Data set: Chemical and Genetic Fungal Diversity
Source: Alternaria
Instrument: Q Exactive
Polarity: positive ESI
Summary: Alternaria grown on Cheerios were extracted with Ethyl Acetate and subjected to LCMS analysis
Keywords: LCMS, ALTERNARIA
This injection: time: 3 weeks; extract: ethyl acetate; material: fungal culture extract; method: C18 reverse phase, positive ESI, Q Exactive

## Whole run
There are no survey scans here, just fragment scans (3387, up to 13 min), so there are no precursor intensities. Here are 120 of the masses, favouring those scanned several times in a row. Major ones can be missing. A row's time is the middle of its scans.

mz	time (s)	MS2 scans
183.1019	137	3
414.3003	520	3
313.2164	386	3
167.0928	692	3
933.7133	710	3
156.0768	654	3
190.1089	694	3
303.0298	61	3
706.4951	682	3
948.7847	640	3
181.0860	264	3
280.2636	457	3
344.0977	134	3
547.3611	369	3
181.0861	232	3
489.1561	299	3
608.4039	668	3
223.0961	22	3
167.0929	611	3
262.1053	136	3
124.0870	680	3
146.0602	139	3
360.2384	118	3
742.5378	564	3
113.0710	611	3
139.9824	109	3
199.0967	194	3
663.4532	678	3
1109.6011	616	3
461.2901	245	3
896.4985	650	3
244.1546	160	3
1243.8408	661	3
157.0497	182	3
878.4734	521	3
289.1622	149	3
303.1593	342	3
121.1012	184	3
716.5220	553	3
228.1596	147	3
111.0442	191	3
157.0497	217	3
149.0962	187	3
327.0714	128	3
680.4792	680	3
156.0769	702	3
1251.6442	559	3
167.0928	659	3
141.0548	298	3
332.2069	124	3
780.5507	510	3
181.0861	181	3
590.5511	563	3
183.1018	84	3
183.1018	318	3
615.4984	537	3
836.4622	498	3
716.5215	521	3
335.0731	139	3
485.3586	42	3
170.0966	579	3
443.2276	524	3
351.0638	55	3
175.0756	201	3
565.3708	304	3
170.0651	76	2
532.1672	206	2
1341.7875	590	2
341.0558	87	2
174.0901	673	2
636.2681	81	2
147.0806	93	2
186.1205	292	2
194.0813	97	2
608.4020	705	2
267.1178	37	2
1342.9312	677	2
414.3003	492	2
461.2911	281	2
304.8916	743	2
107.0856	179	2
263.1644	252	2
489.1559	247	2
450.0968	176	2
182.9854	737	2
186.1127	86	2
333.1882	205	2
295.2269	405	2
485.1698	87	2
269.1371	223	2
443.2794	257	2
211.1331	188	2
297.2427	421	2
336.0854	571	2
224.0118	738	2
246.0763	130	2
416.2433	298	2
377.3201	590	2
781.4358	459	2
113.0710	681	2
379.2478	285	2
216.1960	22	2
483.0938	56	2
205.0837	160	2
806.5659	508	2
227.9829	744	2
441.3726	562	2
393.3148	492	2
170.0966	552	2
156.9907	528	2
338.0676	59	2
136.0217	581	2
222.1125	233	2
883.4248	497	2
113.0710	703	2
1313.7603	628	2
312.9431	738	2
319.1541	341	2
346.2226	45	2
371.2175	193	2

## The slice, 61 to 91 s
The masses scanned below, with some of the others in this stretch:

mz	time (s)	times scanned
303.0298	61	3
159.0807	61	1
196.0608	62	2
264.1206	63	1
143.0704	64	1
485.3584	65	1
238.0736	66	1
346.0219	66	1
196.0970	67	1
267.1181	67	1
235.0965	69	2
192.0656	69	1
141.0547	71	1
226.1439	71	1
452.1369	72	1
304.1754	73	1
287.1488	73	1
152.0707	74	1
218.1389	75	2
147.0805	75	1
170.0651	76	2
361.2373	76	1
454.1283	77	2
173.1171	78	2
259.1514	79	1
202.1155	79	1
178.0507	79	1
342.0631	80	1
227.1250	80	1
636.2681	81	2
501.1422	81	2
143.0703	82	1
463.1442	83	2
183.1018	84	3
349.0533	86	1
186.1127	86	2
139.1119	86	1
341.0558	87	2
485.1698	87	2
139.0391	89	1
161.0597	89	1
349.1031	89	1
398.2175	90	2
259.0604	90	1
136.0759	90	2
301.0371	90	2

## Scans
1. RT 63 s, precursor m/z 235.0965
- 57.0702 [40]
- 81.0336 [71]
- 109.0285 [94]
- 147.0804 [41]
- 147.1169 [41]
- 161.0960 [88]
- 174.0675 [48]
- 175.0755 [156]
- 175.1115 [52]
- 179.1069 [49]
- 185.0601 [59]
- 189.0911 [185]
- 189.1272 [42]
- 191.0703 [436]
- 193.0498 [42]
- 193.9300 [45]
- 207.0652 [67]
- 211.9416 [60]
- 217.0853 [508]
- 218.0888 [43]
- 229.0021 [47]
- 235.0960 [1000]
Likely formula C13H14O4 ([M+H]+, ion C13H15O4+).
Peak assignments: 57.0702 C4H9+ | 81.0336 C5H5O+ | 109.0285 C6H5O2+ | 147.0804 C10H11O+ (loss of C3H4O3) | 147.1169 C11H15+ (loss of C2O4) | 161.0960 C11H13O+ (loss of C2H2O3) | 175.0755 C11H11O2+ (loss of C2H4O2) | 179.1069 C11H15O2+ (loss of C2O2) | 185.0601 C12H9O2+ | 189.0911 C12H13O2+ (loss of CH2O2) | 191.0703 C11H11O3+ (loss of C2H4O) | 193.0498 C10H9O4+ (loss of C3H6) | 207.0652 C11H11O4+ (loss of C2H4) | 217.0853 C13H13O3+ (loss of H2O) | 235.0960 C13H15O4+ (precursor)

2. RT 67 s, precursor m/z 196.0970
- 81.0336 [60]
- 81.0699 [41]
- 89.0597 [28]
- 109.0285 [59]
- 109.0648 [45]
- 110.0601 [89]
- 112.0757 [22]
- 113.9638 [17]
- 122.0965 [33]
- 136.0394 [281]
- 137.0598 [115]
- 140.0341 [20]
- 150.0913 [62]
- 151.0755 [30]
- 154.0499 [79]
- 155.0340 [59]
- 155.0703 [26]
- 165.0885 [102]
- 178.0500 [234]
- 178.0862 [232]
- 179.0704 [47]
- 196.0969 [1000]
Composition C10H14NO3+; not identified further.
Peak assignments: 81.0336 C5H5O+ | 81.0699 C6H9+ | 89.0597 C4H9O2+ | 109.0285 C6H5O2+ (loss of C4H9NO) | 109.0648 C7H9O+ (loss of C3H5NO2) | 110.0601 C6H8NO+ (loss of C4H6O2) | 112.0757 C6H10NO+ (loss of C4H4O2) | 122.0965 C8H12N+ (loss of C2H2O3) | 136.0394 C7H6NO2+ (loss of C3H8O) | 137.0598 C8H9O2+ (loss of C2H5NO) | 140.0341 C6H6NO3+ (loss of C4H8) | 150.0913 C9H12NO+ (loss of CH2O2) | 151.0755 C9H11O2+ (loss of CH3NO) | 154.0499 C7H8NO3+ (loss of C3H6) | 155.0703 C8H11O3+ (loss of C2H3N) | 178.0862 C10H12NO2+ (loss of H2O) | 179.0704 C10H11O3+ (loss of NH3) | 196.0969 C10H14NO3+ (precursor)

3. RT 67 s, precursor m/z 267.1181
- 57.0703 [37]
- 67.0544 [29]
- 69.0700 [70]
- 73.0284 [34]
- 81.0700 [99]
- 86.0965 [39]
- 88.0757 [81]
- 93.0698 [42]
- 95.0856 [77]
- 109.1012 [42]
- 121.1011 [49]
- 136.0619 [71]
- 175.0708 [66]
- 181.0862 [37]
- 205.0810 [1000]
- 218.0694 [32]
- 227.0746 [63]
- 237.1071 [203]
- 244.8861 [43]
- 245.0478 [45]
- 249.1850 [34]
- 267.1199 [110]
Likely formula C8H16N6O3 ([M+Na]+, ion C8H16N6NaO3+). A better scan would help confirm this.
Possible structures for C8H16N6O3 [M+Na]+ (probability): COCN(COC)c1nc(N)nc(NCO)n1, p=34% | COCNc1nc(NCO)nc(NCOC)n1, p=7% | COCNc1nc(N)nc(N(CO)COC)n1, p=4% | none of these, p=55%
Peak assignments: 88.0757 C4H10NO+ | 136.0619 C5H6N5+ | 205.0810 C6H10N6NaO+ (loss of C2H6O2) | 237.1071 C7H14N6NaO2+ (loss of CH2O) | 267.1199 C8H16N6NaO3+ (precursor)

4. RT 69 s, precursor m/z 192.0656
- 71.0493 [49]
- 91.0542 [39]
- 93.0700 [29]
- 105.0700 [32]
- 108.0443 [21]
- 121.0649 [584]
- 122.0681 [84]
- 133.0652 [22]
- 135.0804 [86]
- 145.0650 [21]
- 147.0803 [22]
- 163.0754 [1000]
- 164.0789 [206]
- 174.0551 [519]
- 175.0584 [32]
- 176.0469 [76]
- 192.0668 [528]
Composition C10H10NO3+; not identified further.

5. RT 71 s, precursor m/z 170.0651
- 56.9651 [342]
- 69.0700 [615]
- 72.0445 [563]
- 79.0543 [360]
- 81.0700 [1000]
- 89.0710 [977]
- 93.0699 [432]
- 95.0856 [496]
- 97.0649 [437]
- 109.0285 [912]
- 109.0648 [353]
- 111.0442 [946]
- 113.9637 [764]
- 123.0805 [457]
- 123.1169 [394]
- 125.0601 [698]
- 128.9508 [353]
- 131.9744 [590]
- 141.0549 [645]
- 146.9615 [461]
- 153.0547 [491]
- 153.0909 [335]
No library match. No formula scored well. Fragments with one fitting formula: 123.0805 C8H11O+, 109.0648 C7H9O+, 97.0649 C6H9O+, 95.0856 C7H11+, 93.0699 C7H9+, 81.0700 C6H9+, 79.0543 C6H7+, 72.0445 C3H6NO+, 69.0700 C5H9+.

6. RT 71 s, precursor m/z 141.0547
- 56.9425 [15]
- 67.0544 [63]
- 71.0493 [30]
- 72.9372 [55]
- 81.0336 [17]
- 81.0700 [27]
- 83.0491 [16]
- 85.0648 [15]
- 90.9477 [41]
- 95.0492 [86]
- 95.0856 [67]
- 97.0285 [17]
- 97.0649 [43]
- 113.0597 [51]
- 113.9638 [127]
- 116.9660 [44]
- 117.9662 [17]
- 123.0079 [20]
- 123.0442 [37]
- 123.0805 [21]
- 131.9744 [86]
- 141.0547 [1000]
Best ion formula, uncertain: C7H9O3+.

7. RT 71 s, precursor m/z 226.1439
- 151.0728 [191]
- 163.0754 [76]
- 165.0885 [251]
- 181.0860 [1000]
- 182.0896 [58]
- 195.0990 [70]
Best ion formula, uncertain: C12H20NO3+.
Peak assignments: 163.0754 C10H11O2+ | 181.0860 C10H13O3+ (loss of C2H7N)

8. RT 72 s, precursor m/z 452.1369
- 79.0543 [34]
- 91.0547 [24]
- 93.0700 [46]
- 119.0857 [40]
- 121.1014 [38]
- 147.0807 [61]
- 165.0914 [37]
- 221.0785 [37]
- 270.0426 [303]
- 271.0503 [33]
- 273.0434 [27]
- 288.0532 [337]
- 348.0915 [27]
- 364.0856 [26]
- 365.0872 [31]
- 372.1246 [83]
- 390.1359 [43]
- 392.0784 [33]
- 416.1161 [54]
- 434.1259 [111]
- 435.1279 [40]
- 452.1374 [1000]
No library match. Ranked ion formulas (unconfirmed): C28H19N3NaO2+ 0.11. Mass differences fit H2O to 434.1259, 2 H2O to 416.1161. Fragments with one fitting formula: 165.0914 C10H13O2+, 121.1014 C9H13+, 119.0857 C9H11+, 93.0700 C7H9+, 91.0547 C7H7+, 79.0543 C6H7+.

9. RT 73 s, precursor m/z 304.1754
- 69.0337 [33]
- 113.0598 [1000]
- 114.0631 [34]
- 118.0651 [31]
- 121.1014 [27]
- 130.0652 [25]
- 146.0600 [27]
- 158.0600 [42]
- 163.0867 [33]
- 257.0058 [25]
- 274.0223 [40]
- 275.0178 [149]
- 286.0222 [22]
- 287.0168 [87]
Likely C=C(C)C(=O)OCCOCCOCCOC(=O)C(=C)C (C14H22O6, [M+NH4]+).
Possible structures for C14H22O6 [M+NH4]+ (probability): C=C(C)C(=O)OCCOCCOCCOC(=O)C(=C)C, p=72% | none of these, p=28%
Peak assignments: 113.0598 C6H9O2+ (*CCOC(=O)C(=C)C) | 158.0600 C10H8NO+

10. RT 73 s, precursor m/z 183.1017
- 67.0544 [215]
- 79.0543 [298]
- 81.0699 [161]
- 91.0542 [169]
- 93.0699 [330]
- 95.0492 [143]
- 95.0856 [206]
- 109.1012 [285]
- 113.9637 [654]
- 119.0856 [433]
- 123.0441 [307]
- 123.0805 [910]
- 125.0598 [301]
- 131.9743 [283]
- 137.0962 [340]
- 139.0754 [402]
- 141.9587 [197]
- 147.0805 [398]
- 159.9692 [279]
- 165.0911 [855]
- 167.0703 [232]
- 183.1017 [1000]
Composition C10H15O3+; not identified further.
Peak assignments: 67.0544 C5H7+ | 79.0543 C6H7+ | 81.0699 C6H9+ | 91.0542 C7H7+ (loss of C3H8O3) | 93.0699 C7H9+ (loss of C3H6O3) | 95.0492 C6H7O+ (loss of C4H8O2) | 95.0856 C7H11+ (loss of C3H4O3) | 109.1012 C8H13+ (loss of C2H2O3) | 119.0856 C9H11+ (loss of CH2O2 + H2O) | 123.0441 C7H7O2+ (loss of C3H8O) | 123.0805 C8H11O+ (loss of C2H4O2) | 125.0598 C7H9O2+ (loss of C3H6O) | 137.0962 C9H13O+ (loss of CH2O2) | 139.0754 C8H11O2+ (loss of C2H4O) | 147.0805 C10H11O+ (loss of 2 H2O) | 165.0911 C10H13O2+ (loss of H2O) | 167.0703 C9H11O3+ (loss of CH4) | 183.1017 C10H15O3+ (precursor)

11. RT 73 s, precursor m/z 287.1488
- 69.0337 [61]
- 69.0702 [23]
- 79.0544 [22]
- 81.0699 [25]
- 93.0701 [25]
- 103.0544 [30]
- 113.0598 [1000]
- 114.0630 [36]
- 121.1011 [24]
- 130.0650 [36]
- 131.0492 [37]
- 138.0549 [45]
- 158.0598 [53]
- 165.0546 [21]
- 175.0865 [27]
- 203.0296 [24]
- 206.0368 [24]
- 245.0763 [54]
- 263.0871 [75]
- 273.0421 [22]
Elutes with scan 9, and the two masses fit one molecule, C14H22O6, as [M+NH4]+ there and [M+H]+ here. Tentatively C=C(C)C(=O)OCCOCCOCCOC(=O)C(=C)C (C14H22O6, [M+H]+).
Possible structures for C14H22O6 [M+H]+ (probability): C=C(C)C(=O)OCCOCCOCCOC(=O)C(=C)C, p=68% | none of these, p=32%
Peak assignments: 69.0337 C4H5O+ | 113.0598 C6H9O2+

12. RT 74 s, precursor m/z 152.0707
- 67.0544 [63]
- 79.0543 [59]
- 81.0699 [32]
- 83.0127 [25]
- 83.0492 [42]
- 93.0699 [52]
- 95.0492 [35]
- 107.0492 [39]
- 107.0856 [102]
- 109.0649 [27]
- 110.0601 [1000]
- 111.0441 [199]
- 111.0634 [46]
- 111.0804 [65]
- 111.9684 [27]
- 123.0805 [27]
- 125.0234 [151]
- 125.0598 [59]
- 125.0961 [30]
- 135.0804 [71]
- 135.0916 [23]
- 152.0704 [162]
Tentatively Acetaminophen, CC(=O)Nc1ccc(O)cc1 (C8H9NO2, [M+H]+).
Possible structures for C8H9NO2 [M+H]+ (probability): Acetaminophen, CC(=O)Nc1ccc(O)cc1, p=51% | 3-Acetamidophenol, CC(=O)Nc1cccc(O)c1, p=13% | N-(6-oxocyclohexa-1,4-dien-1-yl)acetamide, CC(=O)NC1=CCC=CC1=O, p=3% | none of these, p=33%
Peak assignments: 67.0544 C5H7+ (loss of C3H3NO2) | 79.0543 C6H7+ (loss of C2H3NO2) | 83.0492 C5H7O+ (loss of C3H3NO) | 93.0699 C7H9+ (loss of CHNO2) | 110.0601 C6H8NO+ (loss of C2H2O) | 111.0441 C6H7O2+ (loss of C2H3N) | 125.0598 C7H9O2+ (loss of HCN) | 152.0704 C8H10NO2+ (precursor)

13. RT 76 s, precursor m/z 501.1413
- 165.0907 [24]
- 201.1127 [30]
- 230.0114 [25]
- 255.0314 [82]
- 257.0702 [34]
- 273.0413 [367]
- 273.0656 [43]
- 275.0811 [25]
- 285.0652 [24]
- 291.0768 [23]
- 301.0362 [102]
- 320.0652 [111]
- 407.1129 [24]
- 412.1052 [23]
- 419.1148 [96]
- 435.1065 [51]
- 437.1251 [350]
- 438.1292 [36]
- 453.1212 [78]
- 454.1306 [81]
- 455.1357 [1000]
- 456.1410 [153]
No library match. No formula scored well. Mass differences fit CH2O2 to 455.1357, CH2O2 + H2O to 437.1251.

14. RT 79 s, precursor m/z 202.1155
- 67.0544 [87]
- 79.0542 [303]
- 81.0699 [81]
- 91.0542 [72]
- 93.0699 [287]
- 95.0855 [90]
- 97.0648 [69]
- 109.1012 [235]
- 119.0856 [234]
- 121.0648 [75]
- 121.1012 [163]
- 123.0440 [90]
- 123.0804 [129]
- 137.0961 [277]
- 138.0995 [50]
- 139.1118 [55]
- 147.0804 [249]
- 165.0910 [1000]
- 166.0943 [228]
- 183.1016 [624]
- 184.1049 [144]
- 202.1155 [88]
Likely formula C10H16O4 ([M+H]+, ion C10H17O4+). What was isolated is the M+1 isotope of that ion.

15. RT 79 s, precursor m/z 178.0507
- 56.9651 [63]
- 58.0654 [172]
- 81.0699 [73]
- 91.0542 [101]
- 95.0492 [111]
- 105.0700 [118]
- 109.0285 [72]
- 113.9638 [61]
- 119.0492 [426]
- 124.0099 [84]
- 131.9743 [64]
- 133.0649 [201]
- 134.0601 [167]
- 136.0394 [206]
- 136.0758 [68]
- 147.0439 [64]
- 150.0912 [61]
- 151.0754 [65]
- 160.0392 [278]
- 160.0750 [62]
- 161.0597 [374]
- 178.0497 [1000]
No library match. No formula scored well. Mass differences fit H2O to 160.0392, C2H2O to 136.0394, CO2 to 134.0601. Fragments with one fitting formula: 109.0285 C6H5O2+, 95.0492 C6H7O+, 91.0542 C7H7+. Possible markers: 91.0542 (benzyl or tropylium).

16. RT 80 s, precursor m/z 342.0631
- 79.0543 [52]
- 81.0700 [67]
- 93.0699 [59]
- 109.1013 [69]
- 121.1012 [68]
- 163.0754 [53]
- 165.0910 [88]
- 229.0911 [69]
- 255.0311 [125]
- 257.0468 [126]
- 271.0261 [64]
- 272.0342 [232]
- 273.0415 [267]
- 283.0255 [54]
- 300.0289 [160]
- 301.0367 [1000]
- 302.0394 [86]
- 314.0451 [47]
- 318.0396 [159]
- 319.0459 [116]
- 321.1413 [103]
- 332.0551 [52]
Likely iron adduct ion: FeC13H20NO6+.

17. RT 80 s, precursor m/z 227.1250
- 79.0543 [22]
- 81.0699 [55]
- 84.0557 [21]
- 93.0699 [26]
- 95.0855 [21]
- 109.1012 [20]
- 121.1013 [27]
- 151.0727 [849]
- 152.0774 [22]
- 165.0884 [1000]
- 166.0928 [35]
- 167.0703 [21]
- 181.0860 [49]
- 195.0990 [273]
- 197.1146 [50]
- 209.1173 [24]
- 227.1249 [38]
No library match. Ranked ion formulas (unconfirmed): C10H20NaO4+ 0.11. Mass differences fit CH4O to 195.0990.

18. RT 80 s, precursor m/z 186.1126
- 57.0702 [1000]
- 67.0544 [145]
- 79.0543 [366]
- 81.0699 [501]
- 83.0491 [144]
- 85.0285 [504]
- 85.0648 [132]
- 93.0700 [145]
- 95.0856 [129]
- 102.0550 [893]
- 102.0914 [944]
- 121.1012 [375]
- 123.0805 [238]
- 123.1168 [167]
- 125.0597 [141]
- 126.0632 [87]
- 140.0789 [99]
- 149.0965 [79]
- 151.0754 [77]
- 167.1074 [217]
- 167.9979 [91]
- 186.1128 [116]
Likely formula C9H15NO3 ([M+H]+, ion C9H16NO3+).
Possible structures for C9H15NO3 [M+H]+ (probability): CC(=O)CC(=O)NC(=O)CC(C)C (in silico), p=7% | 2-methyl-N-(3-oxobutanoyl)butanamide, CCC(C)C(=O)NC(=O)CC(C)=O, p=6% | N-(3-oxobutanoyl)pentanamide, CCCCC(=O)NC(=O)CC(C)=O, p=4% | none of these, p=83%
Peak assignments: 57.0702 C4H9+ | 67.0544 C5H7+ | 79.0543 C6H7+ | 81.0699 C6H9+ | 83.0491 C5H7O+ | 85.0285 C4H5O2+ | 85.0648 C5H9O+ | 93.0700 C7H9+ (loss of C2H7NO3) | 95.0856 C7H11+ (loss of C2H5NO3) | 102.0550 C4H8NO2+ (loss of C5H8O) | 102.0914 C5H12NO+ (loss of C4H4O2) | 123.0805 C8H11O+ (loss of CH5NO2) | 125.0597 C7H9O2+ (loss of C2H7NO) | 151.0754 C9H11O2+ (loss of H2O + NH3) | 186.1128 C9H16NO3+ (precursor)

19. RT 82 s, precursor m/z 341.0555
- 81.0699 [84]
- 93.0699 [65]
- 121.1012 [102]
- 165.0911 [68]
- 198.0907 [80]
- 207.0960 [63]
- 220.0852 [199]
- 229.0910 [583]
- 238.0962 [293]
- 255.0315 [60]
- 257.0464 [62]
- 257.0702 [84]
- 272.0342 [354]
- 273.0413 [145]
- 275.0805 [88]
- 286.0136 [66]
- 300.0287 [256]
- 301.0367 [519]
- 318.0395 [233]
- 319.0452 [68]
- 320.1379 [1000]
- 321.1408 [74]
Likely calcium adduct ion: CaC14H16NO5Na+.

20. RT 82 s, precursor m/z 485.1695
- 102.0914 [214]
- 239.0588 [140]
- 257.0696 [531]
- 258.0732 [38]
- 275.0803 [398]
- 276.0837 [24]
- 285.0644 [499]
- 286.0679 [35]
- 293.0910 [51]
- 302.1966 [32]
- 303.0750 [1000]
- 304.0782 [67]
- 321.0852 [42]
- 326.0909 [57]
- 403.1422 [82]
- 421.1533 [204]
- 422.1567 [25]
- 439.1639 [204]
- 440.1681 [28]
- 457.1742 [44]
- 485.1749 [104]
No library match. Ranked ion formulas (unconfirmed): C20H29N4O8S+ 0.10. Mass differences fit CH2O2 to 439.1639, CH2O2 + H2O to 421.1533. Fragments with one fitting formula: 102.0914 C5H12NO+.

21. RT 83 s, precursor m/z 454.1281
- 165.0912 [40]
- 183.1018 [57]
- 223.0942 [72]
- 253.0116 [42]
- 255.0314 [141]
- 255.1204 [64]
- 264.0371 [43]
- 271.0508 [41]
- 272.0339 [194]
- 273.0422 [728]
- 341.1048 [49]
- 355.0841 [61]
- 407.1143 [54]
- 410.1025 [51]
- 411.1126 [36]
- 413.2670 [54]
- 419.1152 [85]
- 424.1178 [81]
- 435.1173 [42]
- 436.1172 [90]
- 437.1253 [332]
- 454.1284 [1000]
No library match. Ranked ion formulas (unconfirmed): C19H24N3O8S+ 0.86. If right, neutral C19H23N3O8S, [M+H]+. Under C19H24N3O8S+: assigned product ions: 436.1172 C19H22N3O7S+, 424.1178 C18H22N3O7S+, 410.1025 C17H20N3O7S+, 355.0841 C16H19O7S+, 341.1048 C16H21O6S+, 255.1204 C17H19S+, 255.0314 C11H11O5S+, 183.1018 C10H15O3+, 165.0912 C10H13O2+. Mass differences fit H2O to 436.1172, CH2O to 424.1178.

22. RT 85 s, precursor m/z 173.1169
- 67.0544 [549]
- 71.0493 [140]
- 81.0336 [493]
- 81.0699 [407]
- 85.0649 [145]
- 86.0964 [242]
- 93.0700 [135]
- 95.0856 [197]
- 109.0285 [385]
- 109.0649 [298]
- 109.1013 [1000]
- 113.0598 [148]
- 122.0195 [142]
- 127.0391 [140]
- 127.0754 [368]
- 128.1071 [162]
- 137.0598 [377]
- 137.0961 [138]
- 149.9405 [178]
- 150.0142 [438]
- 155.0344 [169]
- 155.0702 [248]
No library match. No formula scored well. Mass differences fit 2 H2O to 137.0961, C2H6O to 127.0754, CH2O2 + H2O to 109.1013. Fragments with one fitting formula: 128.1071 C7H14NO+, 127.0754 C7H11O2+, 113.0598 C6H9O2+, 109.1013 C8H13+, 95.0856 C7H11+, 85.0649 C5H9O+, 81.0699 C6H9+, 71.0493 C4H7O+, 67.0544 C5H7+.

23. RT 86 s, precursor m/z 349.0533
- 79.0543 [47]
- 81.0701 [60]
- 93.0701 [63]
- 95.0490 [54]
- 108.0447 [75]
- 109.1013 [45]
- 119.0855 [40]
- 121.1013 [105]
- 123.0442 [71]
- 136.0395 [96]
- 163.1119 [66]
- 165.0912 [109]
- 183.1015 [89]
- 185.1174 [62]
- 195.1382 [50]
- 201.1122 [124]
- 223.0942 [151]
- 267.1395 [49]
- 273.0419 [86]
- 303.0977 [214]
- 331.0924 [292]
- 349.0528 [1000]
Best ion formula, uncertain: C14H14NaO9+. This ion alone may not settle the call.

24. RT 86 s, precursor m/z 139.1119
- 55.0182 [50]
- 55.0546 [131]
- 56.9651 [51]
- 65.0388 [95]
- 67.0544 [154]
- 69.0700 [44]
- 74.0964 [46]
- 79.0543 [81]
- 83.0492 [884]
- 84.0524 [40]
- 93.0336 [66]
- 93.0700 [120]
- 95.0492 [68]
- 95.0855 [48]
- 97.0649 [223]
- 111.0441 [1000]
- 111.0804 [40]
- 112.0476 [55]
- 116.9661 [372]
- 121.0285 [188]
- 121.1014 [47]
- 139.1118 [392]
Composition C9H15O+; not identified further.

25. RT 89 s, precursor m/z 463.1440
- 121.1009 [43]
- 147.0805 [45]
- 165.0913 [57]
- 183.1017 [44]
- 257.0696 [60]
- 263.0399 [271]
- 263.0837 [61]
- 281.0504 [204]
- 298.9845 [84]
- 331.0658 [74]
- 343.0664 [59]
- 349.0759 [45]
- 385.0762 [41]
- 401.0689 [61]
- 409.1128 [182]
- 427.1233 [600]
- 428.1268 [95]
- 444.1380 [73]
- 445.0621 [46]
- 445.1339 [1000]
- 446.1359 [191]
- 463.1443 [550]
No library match. No formula scored well. Mass differences fit H2O to 445.1339, 2 H2O to 427.1233, 3 H2O to 409.1128. Fragments with one fitting formula: 165.0913 C10H13O2+.

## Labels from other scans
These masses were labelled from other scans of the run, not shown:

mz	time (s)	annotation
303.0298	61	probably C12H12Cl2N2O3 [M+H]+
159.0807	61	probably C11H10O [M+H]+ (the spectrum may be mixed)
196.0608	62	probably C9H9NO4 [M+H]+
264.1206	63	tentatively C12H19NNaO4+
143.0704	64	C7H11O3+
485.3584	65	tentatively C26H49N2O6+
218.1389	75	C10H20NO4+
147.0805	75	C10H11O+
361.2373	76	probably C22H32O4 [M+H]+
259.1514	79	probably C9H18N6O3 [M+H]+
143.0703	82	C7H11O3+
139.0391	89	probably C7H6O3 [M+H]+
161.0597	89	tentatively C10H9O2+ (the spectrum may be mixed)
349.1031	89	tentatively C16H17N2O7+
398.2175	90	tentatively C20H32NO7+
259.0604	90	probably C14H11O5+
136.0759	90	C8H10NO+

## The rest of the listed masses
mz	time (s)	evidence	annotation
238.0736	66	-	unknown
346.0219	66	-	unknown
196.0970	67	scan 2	C10H14NO3+
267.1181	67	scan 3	probably C8H16N6O3 [M+Na]+
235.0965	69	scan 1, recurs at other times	probably C13H14O4 [M+H]+ (perhaps background, or a peak's tail)
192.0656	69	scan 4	probably C10H10NO3+
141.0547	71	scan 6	tentatively C7H9O3+
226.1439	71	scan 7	tentatively C12H20NO3+
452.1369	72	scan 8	unknown
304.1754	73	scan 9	likely C=C(C)C(=O)OCCOCCOCCOC(=O)C(=C)C, C14H22O6 [M+NH4]+, usually a lab contaminant
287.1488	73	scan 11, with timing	probably [M+H]+ of the molecule that gives 304.1754 (likely C=C(C)C(=O)OCCOCCOCCOC(=O)C(=C)C), usually a lab contaminant
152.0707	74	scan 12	tentatively Acetaminophen, C8H9NO2 [M+H]+
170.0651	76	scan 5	unknown
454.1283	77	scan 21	unknown
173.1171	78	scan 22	unknown
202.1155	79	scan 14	perhaps an isotope peak of C10H17O4+
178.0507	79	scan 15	unknown
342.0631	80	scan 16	probably an iron adduct ion
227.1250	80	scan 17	unknown
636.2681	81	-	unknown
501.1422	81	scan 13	unknown
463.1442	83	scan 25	unknown
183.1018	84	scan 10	C10H15O3+
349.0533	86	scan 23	tentatively C14H14NaO9+
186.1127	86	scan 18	probably C9H15NO3 [M+H]+
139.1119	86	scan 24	probably C9H15O+
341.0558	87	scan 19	probably a calcium adduct ion
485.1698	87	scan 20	unknown
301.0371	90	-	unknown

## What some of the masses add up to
- At 73 s, 2 masses probably come from one molecule, likely C=C(C)C(=O)OCCOCCOCCOC(=O)C(=C)C (C14H22O6), usually a lab contaminant: 304.1754 [M+NH4]+ and 287.1488 [M+H]+.